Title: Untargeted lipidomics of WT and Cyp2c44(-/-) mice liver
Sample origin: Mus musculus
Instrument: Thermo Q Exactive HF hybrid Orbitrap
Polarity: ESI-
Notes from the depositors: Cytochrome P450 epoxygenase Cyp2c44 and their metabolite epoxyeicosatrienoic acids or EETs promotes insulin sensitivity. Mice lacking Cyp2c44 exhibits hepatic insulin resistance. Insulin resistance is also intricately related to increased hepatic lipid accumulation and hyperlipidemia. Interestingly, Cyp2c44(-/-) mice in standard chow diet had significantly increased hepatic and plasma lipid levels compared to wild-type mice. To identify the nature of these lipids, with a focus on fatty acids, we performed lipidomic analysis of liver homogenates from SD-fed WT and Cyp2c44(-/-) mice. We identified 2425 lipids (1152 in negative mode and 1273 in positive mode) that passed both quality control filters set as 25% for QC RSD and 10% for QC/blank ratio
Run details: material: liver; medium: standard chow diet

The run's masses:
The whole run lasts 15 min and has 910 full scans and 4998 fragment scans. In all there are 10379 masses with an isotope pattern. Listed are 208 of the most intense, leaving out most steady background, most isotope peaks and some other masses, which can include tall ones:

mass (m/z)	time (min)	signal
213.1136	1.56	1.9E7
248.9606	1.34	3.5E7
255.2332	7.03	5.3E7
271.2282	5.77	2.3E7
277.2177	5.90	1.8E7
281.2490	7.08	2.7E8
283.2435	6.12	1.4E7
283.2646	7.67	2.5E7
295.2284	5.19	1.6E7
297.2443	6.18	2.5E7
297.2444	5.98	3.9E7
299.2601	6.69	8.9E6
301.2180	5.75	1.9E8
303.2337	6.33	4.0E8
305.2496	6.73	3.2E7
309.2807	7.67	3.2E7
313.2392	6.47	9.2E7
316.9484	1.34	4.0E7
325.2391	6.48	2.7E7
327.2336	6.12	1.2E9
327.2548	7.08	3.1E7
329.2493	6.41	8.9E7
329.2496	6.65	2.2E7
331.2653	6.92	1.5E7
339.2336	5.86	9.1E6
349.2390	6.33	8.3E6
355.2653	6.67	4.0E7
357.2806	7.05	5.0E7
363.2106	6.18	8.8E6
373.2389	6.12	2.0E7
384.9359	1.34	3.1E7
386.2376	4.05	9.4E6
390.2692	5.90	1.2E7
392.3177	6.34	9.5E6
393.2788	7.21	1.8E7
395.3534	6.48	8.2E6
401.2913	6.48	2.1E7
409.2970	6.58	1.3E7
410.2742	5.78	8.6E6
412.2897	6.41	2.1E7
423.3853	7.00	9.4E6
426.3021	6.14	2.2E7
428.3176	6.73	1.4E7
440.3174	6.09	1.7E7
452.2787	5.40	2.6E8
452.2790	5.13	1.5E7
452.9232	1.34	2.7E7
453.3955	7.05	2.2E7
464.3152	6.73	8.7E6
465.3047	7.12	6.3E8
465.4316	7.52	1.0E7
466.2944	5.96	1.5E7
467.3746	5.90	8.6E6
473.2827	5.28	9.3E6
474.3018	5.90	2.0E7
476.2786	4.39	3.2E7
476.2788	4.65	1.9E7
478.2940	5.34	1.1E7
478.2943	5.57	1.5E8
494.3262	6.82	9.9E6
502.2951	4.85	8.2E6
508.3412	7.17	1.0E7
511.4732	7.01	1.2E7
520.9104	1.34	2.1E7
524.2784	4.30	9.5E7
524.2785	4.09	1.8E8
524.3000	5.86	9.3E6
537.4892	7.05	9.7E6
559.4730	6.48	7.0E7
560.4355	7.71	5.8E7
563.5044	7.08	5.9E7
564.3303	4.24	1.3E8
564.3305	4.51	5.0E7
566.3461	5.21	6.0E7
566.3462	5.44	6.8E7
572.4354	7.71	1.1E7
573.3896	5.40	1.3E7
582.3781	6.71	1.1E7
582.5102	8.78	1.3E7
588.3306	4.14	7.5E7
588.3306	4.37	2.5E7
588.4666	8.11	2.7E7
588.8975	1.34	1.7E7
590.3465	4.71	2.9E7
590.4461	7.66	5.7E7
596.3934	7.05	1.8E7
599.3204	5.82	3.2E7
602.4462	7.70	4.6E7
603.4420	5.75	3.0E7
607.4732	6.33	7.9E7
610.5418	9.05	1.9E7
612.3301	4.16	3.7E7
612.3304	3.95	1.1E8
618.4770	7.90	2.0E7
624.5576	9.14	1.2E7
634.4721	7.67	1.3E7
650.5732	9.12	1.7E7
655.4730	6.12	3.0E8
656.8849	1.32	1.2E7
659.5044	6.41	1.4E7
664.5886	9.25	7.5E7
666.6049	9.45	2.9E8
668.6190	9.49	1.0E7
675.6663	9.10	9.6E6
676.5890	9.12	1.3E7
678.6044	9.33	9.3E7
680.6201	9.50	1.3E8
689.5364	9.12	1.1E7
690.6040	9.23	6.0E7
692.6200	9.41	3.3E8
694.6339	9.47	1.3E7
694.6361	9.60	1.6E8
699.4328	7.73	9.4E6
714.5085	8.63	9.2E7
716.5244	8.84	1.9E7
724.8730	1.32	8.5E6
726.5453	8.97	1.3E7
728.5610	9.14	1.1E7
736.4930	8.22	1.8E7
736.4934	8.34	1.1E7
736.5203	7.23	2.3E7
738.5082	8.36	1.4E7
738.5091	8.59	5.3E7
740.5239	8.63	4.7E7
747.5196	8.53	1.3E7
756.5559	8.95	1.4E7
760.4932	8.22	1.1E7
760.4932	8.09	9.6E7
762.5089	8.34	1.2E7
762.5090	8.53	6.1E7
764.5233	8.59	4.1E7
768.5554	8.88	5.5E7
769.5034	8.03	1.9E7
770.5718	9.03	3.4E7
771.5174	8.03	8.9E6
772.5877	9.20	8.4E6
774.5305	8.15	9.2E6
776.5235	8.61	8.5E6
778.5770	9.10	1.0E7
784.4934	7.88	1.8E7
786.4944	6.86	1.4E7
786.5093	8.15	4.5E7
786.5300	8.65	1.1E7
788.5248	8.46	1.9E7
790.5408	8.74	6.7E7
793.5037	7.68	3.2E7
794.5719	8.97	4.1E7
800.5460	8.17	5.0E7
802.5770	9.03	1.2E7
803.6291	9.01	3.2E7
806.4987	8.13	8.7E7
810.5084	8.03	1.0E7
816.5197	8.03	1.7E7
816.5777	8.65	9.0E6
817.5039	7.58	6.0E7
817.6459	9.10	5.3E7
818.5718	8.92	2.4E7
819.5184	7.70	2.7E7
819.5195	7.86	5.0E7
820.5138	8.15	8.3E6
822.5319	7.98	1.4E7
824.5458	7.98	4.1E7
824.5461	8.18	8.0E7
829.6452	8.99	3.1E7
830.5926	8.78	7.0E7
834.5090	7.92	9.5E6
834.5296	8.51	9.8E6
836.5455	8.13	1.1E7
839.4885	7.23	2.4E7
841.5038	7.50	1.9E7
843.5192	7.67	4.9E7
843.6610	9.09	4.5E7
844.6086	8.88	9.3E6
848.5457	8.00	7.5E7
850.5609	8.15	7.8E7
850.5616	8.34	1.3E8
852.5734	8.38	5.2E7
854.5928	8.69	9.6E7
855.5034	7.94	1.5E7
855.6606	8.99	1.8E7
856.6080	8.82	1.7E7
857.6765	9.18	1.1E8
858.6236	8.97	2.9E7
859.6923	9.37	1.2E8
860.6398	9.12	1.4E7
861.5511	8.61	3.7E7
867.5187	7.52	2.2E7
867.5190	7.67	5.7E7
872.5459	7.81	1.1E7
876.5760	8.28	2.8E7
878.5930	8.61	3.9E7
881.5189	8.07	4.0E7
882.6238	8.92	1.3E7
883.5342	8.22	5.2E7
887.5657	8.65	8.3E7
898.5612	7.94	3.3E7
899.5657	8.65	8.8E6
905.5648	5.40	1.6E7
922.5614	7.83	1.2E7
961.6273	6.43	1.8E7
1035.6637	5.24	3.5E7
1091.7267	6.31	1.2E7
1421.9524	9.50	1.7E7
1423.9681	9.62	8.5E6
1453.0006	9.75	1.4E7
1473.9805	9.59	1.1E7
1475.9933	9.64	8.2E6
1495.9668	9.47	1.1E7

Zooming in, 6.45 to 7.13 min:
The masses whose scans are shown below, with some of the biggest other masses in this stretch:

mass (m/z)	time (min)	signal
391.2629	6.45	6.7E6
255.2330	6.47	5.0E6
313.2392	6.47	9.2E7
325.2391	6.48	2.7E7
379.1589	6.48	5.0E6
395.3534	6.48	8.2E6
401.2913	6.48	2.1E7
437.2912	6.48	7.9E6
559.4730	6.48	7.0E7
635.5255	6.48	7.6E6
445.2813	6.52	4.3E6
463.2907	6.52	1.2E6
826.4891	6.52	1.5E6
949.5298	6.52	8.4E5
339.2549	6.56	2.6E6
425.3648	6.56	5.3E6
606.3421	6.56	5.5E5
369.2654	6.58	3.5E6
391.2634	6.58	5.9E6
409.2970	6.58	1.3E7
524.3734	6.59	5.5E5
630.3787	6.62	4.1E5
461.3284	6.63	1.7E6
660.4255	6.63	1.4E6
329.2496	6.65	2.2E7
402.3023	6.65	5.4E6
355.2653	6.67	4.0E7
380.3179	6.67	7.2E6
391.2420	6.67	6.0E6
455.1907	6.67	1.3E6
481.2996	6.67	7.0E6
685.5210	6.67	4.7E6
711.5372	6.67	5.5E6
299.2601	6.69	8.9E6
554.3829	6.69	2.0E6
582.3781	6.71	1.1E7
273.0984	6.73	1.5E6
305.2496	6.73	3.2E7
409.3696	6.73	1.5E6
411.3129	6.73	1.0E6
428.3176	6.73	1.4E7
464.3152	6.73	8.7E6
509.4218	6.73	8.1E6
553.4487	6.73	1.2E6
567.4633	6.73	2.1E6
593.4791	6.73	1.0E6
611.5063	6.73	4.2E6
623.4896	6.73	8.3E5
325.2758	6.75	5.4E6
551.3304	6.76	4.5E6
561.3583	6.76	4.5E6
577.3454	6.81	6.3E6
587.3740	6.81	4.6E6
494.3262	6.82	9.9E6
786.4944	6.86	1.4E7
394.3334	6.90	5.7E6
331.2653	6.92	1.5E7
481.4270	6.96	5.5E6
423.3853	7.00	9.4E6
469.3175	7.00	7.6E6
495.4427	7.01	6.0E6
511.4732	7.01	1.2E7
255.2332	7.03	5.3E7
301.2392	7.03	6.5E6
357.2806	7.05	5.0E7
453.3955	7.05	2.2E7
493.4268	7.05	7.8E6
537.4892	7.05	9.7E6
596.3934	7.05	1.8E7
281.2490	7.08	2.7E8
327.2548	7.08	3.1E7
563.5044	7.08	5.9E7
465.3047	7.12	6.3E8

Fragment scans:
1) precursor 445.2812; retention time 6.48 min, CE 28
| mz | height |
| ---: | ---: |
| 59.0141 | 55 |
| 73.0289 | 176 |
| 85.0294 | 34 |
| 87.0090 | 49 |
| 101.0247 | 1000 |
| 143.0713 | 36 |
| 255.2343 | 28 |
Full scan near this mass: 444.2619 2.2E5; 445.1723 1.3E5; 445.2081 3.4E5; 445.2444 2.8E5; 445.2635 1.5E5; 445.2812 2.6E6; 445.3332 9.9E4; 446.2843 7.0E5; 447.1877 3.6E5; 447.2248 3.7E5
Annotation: Tentative composition C23H41O8-. Confidence 0.51.
Fragment ions: 59.0141 = C2H3O2-; 73.0289 = C3H5O2-; 87.0090 = C3H3O3-; 101.0247 = C4H5O3-

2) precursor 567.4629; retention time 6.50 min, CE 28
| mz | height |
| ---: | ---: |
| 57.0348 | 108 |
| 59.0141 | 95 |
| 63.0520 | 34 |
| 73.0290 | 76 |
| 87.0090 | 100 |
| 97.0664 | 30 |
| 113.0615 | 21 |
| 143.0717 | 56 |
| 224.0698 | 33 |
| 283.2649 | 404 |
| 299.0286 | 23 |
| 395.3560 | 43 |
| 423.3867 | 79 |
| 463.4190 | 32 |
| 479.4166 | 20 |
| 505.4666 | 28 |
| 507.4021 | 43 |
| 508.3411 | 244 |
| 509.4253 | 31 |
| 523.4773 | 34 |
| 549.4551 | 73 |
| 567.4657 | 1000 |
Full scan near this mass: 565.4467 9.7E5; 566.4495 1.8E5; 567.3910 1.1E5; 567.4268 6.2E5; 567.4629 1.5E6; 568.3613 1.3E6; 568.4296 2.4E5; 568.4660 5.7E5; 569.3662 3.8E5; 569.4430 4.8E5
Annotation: Composition C34H63O6-; not identified further. A better scan would help confirm this. Confidence 0.97.
Fragment ions: 57.0348 = C3H5O-; 59.0141 = C2H3O2-; 73.0290 = C3H5O2-; 87.0090 = C3H3O3-; 97.0664 = C6H9O-; 113.0615 = C6H9O2-; 143.0717 = C7H11O3-; 283.2649 = C18H35O2-; 423.3867 = C27H51O3-; 549.4551 = C34H61O5- (H2O lost); 567.4657 = precursor

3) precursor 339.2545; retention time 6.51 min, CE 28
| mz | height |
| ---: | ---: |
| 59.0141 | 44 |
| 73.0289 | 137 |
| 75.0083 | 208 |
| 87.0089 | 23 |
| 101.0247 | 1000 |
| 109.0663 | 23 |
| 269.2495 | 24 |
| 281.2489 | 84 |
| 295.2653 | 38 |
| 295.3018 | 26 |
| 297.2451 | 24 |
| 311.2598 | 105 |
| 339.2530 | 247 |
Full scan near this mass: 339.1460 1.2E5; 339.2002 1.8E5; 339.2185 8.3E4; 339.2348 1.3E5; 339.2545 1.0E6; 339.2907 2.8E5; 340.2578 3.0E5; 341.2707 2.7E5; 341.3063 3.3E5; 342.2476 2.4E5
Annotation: Likely formula C20H36O4 ([M-H]-, ion C20H35O4-). Confidence 0.87.
Fragment ions: 59.0141 = C2H3O2-; 73.0289 = C3H5O2-; 75.0083 = C2H3O3-; 101.0247 = C4H5O3-; 281.2489 = C18H33O2- (C2H2O2 lost); 311.2598 = C19H35O3- (CO lost); 339.2530 = precursor

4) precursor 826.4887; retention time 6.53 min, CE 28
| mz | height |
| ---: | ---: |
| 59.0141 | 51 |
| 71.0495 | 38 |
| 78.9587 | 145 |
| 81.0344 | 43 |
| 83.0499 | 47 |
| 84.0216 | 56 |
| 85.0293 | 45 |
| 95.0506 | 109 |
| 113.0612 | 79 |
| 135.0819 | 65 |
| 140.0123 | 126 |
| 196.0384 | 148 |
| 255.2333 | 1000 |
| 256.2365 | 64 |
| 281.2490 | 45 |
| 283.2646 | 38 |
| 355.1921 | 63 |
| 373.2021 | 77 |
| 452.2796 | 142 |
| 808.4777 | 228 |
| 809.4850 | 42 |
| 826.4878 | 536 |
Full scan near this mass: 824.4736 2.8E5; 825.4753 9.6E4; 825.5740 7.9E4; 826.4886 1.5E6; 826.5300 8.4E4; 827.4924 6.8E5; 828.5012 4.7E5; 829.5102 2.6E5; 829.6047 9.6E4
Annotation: [M-H]- of C43H74NO12P. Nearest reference: PE 38:6;O4; the fit is partial. Class: phosphatidylethanolamine.
Fragment ions: 78.9587 = O3P-; 83.0499 = C5H7O-; 140.0123 = C2H7NO4P-; 196.0384 = C5H11NO5P-; 255.2333 = C16H31O2-; 283.2646 = C18H35O2-; 373.2021 = C22H29O5-; 808.4777 = C43H71NO11P- (H2O lost); 826.4878 = precursor

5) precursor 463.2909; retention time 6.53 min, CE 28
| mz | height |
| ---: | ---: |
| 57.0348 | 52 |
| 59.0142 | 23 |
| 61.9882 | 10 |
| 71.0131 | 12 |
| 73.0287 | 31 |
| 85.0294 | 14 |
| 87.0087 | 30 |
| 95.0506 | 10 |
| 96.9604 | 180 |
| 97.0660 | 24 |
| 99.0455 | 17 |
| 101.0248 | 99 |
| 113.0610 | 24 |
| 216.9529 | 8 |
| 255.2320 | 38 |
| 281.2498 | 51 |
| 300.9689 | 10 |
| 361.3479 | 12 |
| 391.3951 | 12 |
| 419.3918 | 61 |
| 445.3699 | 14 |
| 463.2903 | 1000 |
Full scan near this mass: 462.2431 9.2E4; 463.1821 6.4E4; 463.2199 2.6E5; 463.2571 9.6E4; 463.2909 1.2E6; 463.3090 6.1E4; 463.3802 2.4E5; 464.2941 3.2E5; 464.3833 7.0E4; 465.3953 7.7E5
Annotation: Tentative composition C23H43O9-. This ion alone may not settle the call. Confidence 0.70.
Fragment ions: 57.0348 = C3H5O-; 59.0142 = C2H3O2-; 71.0131 = C3H3O2-; 73.0287 = C3H5O2-; 85.0294 = C4H5O2-; 87.0087 = C3H3O3-; 95.0506 = C6H7O-; 97.0660 = C6H9O-; 99.0455 = C5H7O2-; 101.0248 = C4H5O3-; 113.0610 = C6H9O2-; 281.2498 = C18H33O2-; 463.2903 = precursor

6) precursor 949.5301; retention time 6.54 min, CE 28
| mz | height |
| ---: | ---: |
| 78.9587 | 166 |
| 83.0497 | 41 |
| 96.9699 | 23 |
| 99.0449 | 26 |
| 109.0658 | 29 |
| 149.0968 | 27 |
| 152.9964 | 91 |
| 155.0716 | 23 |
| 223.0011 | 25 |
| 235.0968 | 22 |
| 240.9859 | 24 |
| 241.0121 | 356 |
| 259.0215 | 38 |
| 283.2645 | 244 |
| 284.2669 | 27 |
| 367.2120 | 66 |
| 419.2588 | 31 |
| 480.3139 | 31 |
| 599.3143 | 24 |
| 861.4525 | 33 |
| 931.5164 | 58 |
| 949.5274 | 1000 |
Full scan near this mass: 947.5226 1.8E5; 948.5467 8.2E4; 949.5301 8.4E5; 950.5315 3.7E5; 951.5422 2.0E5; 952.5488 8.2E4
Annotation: [M-H]- of C47H83O17P; a weak lead is CCC=CCC(O)C=CC1OC(O)CC(O)C1CC=CCCCC(=O)OC(COC(=O)CCCCCCCCCCCCCCCCC)COP(=O)(O)OC1C(O)C(O)C(O)C(O)C1O or something close to it. Confidence 0.58.
Fragment ions: 78.9587 = O3P-; 83.0497 = C5H7O-; 96.9699 = H2O4P-; 99.0449 = C5H7O2-; 109.0658 = C7H9O-; 149.0968 = C10H13O-; 152.9964 = C3H6O5P-; 155.0716 = C8H11O3-; 223.0011 = C6H8O7P-; 241.0121 = C6H10O8P-; 283.2645 = C18H35O2-; 367.2120 = C20H31O6-; 949.5274 = precursor

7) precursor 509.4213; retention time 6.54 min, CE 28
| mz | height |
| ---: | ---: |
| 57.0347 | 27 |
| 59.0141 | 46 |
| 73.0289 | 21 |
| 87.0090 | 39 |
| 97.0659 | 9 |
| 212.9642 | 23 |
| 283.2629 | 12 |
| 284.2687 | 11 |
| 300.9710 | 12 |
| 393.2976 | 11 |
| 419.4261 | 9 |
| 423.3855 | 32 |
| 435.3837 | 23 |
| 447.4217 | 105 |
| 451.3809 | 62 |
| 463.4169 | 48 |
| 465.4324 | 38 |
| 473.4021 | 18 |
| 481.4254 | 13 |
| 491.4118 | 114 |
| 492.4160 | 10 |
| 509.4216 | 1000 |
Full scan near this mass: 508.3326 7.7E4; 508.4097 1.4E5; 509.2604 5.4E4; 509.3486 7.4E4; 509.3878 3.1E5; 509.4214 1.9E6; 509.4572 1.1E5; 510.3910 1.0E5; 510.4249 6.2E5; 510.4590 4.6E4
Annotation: Composition C31H57O5-; not identified further. Confidence 0.99.
Fragment ions: 57.0347 = C3H5O-; 59.0141 = C2H3O2-; 73.0289 = C3H5O2-; 87.0090 = C3H3O3-; 97.0659 = C6H9O-; 419.4261 = C29H55O- (C2H2O4 lost); 423.3855 = C27H51O3- (C4H6O2 lost); 435.3837 = C28H51O3- (C3H6O2 lost); 447.4217 = C30H55O2- (CH2O3 lost); 451.3809 = C28H51O4- (C3H6O lost); 463.4169 = C30H55O3- (CH2O2 lost); 465.4324 = C30H57O3- (CO2 lost); 473.4021 = C31H53O3- (2 H2O lost); 481.4254 = C30H57O4- (CO lost); 491.4118 = C31H55O4- (H2O lost); 509.4216 = precursor

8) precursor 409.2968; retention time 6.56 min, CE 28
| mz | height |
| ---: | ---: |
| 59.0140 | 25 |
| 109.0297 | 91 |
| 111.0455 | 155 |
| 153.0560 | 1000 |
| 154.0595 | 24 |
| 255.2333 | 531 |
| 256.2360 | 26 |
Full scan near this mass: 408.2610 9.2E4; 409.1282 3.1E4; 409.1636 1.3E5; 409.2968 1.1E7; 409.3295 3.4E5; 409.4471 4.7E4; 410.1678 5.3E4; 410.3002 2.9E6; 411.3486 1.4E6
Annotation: Composition C24H41O5-; not identified further. Confidence 0.92. Class: Fatty Acyls.
Fragment ions: 109.0297 = C6H5O2-; 111.0455 = C6H7O2-; 153.0560 = C8H9O3-; 255.2333 = C16H31O2-

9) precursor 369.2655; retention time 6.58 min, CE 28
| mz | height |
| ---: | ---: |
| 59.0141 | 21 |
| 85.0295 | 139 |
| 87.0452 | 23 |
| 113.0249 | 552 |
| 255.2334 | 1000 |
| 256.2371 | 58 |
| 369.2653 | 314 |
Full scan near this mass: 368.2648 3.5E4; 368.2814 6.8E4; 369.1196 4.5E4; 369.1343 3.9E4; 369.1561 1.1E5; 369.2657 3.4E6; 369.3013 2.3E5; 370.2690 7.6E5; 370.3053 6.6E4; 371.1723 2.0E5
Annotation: Composition C21H37O5-; not identified further. Confidence 1.00. Class: Fatty Acyls.
Fragment ions: 85.0295 = C4H5O2-; 113.0249 = C5H5O3-; 255.2334 = C16H31O2-; 369.2653 = precursor

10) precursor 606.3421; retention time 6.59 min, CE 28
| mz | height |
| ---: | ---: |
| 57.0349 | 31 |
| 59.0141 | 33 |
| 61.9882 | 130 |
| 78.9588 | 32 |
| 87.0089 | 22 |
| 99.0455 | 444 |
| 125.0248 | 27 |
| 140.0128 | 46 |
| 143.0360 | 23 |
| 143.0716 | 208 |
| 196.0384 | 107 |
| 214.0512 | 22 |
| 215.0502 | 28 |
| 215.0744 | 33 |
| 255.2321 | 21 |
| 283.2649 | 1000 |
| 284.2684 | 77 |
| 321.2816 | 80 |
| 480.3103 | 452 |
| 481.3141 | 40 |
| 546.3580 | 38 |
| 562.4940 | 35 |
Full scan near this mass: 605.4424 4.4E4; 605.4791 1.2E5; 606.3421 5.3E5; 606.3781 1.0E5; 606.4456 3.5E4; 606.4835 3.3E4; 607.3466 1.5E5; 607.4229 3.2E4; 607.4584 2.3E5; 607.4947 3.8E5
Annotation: Composition C29H53NO10P-; not identified further. Confidence 0.99. Class: Glycerophospholipids.
Fragment ions: 99.0455 = C5H7O2-; 140.0128 = C2H7NO4P-; 143.0716 = C7H11O3-; 196.0384 = C5H11NO5P-; 283.2649 = C18H35O2-; 321.2816 = C21H37O2-; 480.3103 = C23H47NO7P-

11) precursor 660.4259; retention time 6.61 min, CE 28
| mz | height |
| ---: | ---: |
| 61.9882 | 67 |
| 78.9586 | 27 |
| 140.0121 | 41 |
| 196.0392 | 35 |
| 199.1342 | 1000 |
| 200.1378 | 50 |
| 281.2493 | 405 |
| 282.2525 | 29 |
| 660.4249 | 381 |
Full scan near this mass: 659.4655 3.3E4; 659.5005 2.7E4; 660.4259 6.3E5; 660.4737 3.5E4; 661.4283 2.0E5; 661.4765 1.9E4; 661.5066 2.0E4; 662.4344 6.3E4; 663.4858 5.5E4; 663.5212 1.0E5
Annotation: Tentative composition C34H63NO9P-.
Fragment ions: 140.0121 = C2H7NO4P-; 199.1342 = C11H19O3-; 281.2493 = C18H33O2-; 660.4249 = precursor

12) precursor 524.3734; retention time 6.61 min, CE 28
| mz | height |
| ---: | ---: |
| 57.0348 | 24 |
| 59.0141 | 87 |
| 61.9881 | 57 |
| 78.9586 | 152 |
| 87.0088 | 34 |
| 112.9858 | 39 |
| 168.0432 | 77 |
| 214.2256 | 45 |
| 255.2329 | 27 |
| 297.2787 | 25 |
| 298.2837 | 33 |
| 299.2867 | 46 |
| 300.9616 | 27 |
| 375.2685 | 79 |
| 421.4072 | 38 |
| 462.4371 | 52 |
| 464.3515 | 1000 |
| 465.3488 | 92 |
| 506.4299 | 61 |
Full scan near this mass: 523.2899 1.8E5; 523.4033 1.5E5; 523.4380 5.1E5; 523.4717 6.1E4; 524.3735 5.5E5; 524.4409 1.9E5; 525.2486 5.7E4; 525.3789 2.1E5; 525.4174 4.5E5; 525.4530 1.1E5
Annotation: Tentative composition C26H55NO7P-. Confidence 0.51.
Fragment ions: 59.0141 = C2H3O2-; 78.9586 = O3P-; 168.0432 = C4H11NO4P-; 375.2685 = C20H40O4P-; 464.3515 = C24H51NO5P- (C2H4O2 lost)

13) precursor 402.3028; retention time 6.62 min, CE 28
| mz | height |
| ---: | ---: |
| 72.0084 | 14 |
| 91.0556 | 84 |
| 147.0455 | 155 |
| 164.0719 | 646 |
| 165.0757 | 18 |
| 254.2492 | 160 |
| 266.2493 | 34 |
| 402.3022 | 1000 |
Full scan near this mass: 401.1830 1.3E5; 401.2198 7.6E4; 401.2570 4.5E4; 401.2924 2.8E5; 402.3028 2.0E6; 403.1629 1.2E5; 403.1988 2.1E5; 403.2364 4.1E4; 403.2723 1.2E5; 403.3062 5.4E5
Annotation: Composition C25H40NO3-; not identified further. Confidence 1.00. Class: Carboxylic acids and derivatives.
Fragment ions: 91.0556 = C7H7-; 147.0455 = C9H7O2-; 164.0719 = C9H10NO2-; 254.2492 = C16H32NO-; 266.2493 = C17H32NO-; 402.3022 = precursor

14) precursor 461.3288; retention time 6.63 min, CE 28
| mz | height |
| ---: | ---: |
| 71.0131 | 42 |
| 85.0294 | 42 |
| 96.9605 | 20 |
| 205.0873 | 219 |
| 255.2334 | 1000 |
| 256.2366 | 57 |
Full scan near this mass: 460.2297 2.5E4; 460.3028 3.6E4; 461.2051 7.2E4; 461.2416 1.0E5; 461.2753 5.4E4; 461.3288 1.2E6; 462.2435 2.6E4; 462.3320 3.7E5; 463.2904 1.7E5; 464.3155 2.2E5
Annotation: Tentative composition C28H45O5-. Confidence 0.89.
Fragment ions: 71.0131 = C3H3O2-; 85.0294 = C4H5O2-; 205.0873 = C12H13O3-; 255.2334 = C16H31O2-

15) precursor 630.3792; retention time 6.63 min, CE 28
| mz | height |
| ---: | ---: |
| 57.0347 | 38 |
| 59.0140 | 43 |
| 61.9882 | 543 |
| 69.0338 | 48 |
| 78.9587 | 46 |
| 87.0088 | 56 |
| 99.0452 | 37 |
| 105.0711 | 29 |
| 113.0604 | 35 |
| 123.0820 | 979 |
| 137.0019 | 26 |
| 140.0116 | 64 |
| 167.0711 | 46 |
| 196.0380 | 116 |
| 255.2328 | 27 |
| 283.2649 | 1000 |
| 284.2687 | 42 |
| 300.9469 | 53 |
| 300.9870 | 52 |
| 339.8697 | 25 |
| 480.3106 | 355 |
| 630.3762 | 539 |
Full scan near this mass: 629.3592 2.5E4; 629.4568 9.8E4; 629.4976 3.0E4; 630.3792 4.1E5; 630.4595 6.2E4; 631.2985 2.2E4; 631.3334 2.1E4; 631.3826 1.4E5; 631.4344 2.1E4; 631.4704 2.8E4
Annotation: Level 4: C32H57NO9P-.
Fragment ions: 59.0140 = C2H3O2-; 69.0338 = C4H5O-; 78.9587 = O3P-; 87.0088 = C3H3O3-; 123.0820 = C8H11O-; 140.0116 = C2H7NO4P-; 167.0711 = C9H11O3-; 196.0380 = C5H11NO5P-; 283.2649 = C18H35O2-; 480.3106 = C23H47NO7P-; 630.3762 = precursor

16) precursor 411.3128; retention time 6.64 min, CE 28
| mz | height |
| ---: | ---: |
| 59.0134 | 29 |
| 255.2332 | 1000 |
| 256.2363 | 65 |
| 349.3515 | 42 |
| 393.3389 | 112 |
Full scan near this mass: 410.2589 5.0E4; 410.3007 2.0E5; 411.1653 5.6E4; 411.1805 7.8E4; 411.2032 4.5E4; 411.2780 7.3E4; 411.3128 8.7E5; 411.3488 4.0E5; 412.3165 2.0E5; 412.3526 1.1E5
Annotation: Tentative formulas, best first: C24H43O5- 0.80.

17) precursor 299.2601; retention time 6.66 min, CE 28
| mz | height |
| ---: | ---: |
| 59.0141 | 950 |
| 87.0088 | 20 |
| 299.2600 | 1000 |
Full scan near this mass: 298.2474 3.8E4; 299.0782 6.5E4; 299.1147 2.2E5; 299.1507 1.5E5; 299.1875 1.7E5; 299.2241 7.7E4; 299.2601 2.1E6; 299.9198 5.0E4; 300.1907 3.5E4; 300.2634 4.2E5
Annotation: Composition C18H35O3-; not identified further. Confidence 0.98. Class: Fatty Acyls. A better scan would help confirm this.
Fragment ions: 59.0141 = C2H3O2-; 299.2600 = precursor

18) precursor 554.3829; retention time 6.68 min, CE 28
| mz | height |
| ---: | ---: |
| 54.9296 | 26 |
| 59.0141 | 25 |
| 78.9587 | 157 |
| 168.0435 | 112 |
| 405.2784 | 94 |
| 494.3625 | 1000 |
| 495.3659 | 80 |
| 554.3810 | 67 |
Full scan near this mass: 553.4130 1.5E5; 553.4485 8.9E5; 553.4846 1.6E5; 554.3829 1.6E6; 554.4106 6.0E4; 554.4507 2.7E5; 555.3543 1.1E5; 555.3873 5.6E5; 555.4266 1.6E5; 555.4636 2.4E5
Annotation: A weak lead: LPC O-18:0, C26H56NO6P, [M+HCOO]-. Confidence 0.61.
Fragment ions: 78.9587 = O3P-; 168.0435 = C4H11NO4P-; 405.2784 = C21H42O5P-; 494.3625 = C25H53NO6P- (C2H4O2 lost); 554.3810 = precursor

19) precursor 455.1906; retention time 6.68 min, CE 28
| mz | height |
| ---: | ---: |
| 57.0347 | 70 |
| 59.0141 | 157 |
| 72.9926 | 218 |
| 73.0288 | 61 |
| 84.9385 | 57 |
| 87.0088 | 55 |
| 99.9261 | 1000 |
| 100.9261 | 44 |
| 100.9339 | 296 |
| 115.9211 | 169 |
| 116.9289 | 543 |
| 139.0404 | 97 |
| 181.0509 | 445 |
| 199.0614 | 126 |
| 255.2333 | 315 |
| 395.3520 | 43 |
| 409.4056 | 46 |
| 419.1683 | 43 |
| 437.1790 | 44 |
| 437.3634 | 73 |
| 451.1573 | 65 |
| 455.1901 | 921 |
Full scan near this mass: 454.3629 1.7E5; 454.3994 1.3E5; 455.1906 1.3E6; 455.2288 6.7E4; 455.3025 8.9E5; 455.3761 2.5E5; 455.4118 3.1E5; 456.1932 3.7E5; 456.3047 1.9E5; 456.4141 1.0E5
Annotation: Small ions: 139.0404 C7H7O3-, 87.0088 C3H3O3-, 59.0141 C2H3O2-, 57.0347 C3H5O-. The spectrum may be mixed.

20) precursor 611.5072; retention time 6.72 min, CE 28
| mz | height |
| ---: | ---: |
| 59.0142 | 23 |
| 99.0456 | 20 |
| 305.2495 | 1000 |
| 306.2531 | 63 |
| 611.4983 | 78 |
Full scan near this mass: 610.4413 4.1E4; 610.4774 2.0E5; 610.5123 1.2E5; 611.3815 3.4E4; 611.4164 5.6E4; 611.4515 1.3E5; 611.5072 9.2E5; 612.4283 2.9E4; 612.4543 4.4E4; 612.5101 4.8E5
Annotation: Possibly a dimer of the ion at 305.2495. Tentative formulas, best first: C40H67O4- 0.28.

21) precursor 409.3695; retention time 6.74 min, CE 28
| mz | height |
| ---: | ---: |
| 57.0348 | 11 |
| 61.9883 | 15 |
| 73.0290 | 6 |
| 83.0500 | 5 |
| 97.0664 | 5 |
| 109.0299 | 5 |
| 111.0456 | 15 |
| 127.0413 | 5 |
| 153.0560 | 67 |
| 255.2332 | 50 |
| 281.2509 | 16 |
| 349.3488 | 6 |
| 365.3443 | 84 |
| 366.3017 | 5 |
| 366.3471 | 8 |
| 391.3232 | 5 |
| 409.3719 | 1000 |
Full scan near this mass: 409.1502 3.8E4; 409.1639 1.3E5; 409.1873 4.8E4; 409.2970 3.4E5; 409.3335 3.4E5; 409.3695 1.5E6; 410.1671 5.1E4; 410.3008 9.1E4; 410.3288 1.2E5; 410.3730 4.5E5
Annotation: Small ions: 153.0560 C8H9O3-, 111.0456 C6H7O2-, 109.0299 C6H5O2-, 97.0664 C6H9O-, 83.0500 C5H7O-, 73.0290 C3H5O2-, 57.0348 C3H5O-.

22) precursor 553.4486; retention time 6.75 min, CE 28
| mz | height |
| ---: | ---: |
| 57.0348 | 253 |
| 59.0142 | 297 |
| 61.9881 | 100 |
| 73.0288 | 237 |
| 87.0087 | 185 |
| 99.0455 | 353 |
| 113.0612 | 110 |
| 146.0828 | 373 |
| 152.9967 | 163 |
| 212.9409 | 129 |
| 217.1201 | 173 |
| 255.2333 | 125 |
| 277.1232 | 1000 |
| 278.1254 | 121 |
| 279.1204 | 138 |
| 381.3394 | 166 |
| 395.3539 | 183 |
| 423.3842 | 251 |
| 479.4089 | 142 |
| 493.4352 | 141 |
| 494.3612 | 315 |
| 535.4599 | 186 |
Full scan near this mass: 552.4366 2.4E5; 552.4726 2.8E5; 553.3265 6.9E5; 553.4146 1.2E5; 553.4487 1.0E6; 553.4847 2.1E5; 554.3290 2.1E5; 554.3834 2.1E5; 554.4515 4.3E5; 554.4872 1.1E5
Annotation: Tentative composition C33H61O6-. The spectrum may be mixed.

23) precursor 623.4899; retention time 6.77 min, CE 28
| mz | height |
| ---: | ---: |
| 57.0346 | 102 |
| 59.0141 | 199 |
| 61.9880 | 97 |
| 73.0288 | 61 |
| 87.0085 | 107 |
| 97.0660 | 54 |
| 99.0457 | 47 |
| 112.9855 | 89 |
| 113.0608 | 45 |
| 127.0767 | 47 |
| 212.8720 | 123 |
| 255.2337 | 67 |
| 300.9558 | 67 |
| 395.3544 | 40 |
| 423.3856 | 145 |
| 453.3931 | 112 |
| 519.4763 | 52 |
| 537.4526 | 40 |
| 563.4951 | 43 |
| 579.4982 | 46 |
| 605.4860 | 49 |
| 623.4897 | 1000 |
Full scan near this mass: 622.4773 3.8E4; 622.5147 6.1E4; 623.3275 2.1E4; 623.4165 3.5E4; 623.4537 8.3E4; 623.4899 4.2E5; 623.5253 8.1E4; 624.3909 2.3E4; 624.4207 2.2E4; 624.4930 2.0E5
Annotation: Tentative composition C37H67O7-. Confidence 0.51.
Fragment ions: 57.0346 = C3H5O-; 59.0141 = C2H3O2-; 73.0288 = C3H5O2-; 87.0085 = C3H3O3-; 97.0660 = C6H9O-; 99.0457 = C5H7O2-; 113.0608 = C6H9O2-; 127.0767 = C7H11O2-; 255.2337 = C16H31O2-; 395.3544 = C25H47O3-; 423.3856 = C27H51O3-; 537.4526 = C33H61O5- (C4H6O2 lost); 579.4982 = C36H67O5- (CO2 lost); 623.4897 = precursor

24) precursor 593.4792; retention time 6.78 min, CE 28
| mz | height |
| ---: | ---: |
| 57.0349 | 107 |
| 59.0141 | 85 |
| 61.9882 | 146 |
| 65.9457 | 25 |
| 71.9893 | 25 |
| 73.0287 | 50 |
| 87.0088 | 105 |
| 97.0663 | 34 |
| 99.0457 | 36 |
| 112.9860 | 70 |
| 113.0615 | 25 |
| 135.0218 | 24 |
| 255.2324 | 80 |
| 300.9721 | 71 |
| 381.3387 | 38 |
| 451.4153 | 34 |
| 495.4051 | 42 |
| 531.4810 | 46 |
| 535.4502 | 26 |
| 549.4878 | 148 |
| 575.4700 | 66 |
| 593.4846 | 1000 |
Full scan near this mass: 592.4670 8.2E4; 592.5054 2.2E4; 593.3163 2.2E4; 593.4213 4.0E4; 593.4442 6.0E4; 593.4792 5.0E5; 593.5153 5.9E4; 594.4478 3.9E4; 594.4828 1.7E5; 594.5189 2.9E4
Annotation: Neutral losses: H2O to 575.4700, CO2 to 549.4878. Small ions: 113.0615 C6H9O2-, 99.0457 C5H7O2-, 97.0663 C6H9O-, 87.0088 C3H3O3-, 59.0141 C2H3O2-, 57.0349 C3H5O-.

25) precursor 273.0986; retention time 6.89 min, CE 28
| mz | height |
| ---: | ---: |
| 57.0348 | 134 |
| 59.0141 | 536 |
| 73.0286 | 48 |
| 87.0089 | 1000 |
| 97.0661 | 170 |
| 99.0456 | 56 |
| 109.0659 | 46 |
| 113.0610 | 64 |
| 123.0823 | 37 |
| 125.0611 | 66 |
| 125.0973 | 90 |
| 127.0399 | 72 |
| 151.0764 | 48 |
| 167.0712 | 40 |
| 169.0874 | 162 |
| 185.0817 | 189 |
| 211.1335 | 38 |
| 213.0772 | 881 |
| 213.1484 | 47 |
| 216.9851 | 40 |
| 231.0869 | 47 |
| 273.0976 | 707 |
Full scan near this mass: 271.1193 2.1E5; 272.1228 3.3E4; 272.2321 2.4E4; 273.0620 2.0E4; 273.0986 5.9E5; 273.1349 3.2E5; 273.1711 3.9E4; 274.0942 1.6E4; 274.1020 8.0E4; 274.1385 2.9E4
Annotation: Composition C12H17O7-; not identified further. Confidence 0.99.
Fragment ions: 57.0348 = C3H5O-; 59.0141 = C2H3O2-; 73.0286 = C3H5O2-; 87.0089 = C3H3O3-; 97.0661 = C6H9O-; 99.0456 = C5H7O2-; 109.0659 = C7H9O-; 113.0610 = C6H9O2-; 125.0611 = C7H9O2-; 125.0973 = C8H13O-; 127.0399 = C6H7O3-; 151.0764 = C9H11O2-; 169.0874 = C9H13O3-; 185.0817 = C9H13O4- (C3H4O3 lost); 213.0772 = C10H13O5- (C2H4O2 lost); 231.0869 = C10H15O6- (C2H2O lost); 273.0976 = precursor

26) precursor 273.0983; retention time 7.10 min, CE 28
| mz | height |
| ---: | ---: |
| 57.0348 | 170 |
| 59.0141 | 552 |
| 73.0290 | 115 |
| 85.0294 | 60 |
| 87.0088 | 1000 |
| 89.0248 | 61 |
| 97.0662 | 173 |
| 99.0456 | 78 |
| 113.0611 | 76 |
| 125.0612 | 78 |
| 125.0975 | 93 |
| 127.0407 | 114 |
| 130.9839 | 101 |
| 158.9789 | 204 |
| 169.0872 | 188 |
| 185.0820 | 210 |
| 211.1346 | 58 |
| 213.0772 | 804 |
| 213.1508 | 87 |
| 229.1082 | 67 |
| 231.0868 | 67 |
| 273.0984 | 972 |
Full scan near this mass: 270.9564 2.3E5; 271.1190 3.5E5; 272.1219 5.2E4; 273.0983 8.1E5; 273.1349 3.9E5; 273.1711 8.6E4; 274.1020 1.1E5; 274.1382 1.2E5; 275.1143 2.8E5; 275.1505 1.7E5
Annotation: Composition C12H17O7-; not identified further. Confidence 0.99.
Fragment ions: 57.0348 = C3H5O-; 59.0141 = C2H3O2-; 73.0290 = C3H5O2-; 85.0294 = C4H5O2-; 87.0088 = C3H3O3-; 89.0248 = C3H5O3-; 97.0662 = C6H9O-; 99.0456 = C5H7O2-; 113.0611 = C6H9O2-; 125.0612 = C7H9O2-; 125.0975 = C8H13O-; 127.0407 = C6H7O3-; 169.0872 = C9H13O3-; 185.0820 = C9H13O4- (C3H4O3 lost); 213.0772 = C10H13O5- (C2H4O2 lost); 229.1082 = C11H17O5- (CO2 lost); 231.0868 = C10H15O6- (C2H2O lost); 273.0984 = precursor

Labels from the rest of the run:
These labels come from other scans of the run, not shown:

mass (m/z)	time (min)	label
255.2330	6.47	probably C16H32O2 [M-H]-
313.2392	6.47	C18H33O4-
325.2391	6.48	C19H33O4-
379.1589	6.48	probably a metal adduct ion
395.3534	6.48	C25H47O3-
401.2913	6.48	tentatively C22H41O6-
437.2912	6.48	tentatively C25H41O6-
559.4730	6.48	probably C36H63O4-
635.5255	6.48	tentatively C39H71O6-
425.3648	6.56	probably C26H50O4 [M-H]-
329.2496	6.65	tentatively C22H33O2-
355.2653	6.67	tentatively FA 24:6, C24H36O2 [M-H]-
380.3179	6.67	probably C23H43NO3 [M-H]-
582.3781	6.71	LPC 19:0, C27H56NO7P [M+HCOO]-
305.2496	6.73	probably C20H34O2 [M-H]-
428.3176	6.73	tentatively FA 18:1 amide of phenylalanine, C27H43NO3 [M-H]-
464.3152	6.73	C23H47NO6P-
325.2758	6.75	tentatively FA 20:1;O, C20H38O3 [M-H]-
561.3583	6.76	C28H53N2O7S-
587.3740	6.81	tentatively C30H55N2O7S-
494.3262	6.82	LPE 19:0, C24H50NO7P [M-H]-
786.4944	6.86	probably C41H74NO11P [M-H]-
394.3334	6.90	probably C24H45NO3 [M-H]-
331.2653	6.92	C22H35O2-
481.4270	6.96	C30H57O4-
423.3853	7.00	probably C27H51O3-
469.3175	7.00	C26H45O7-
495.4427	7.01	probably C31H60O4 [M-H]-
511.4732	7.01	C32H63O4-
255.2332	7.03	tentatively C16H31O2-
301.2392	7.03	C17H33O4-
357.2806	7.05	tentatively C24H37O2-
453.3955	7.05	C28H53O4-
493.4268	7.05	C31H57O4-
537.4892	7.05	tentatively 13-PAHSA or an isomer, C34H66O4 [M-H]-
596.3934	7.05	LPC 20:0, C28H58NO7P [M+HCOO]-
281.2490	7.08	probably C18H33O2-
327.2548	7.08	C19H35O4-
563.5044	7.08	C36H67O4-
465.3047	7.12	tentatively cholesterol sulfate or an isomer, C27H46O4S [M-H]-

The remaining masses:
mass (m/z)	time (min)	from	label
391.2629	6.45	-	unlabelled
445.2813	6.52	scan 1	tentatively C23H41O8-
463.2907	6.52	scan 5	tentatively C23H43O9-
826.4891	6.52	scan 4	tentatively PE 38:6;O4 or an isomer, C43H74NO12P [M-H]-
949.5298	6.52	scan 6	tentatively CCC=CCC(O)C=CC1OC(O)CC(O)C1CC=CCCCC(=O)OC(COC(=O)CCCCCCCCCCCCCCCCC)COP(=O)(O)OC1C(O)C(O)C(O)C(O)C1O or an isomer, C47H83O17P [M-H]-
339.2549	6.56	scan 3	probably C20H36O4 [M-H]-
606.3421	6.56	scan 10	C29H53NO10P-
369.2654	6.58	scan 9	C21H37O5-
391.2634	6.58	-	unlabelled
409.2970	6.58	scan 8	C24H41O5-
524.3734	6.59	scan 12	tentatively C26H55NO7P-
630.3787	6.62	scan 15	C32H57NO9P-
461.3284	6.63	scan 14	tentatively C28H45O5-
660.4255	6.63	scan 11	tentatively C34H63NO9P-
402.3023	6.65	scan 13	C25H40NO3-
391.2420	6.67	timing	probably [M+Cl]- of the molecule that gives 355.2653 (tentatively FA 24:6)
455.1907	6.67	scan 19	unlabelled
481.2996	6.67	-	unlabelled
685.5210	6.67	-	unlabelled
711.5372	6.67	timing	probably [2M-H]- of the molecule that gives 355.2653 (tentatively FA 24:6)
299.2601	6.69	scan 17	probably C18H35O3-
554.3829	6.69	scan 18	tentatively LPC O-18:0, C26H56NO6P [M+HCOO]-
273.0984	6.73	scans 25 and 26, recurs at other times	C12H17O7- (perhaps background, or a peak's tail)
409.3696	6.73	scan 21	unlabelled
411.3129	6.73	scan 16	unlabelled
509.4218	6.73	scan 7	C31H57O5-
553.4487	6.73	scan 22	tentatively C33H61O6- (the spectrum may be mixed)
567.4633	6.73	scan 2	probably C34H63O6-
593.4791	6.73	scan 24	unlabelled
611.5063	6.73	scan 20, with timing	probably [2M-H]- of the molecule that gives 305.2496 (C20H34O2)
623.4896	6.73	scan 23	tentatively C37H67O7-
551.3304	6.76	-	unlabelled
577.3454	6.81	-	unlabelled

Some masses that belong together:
- At 6.67 min, 3 masses probably come from one molecule, tentatively FA 24:6 (C24H36O2): 355.2653 [M-H]-, 391.2420 [M+Cl]- and 711.5372 [2M-H]-.
- At 6.73 min, 2 masses probably come from one molecule, C20H34O2: 305.2496 [M-H]- and 611.5063 [2M-H]-.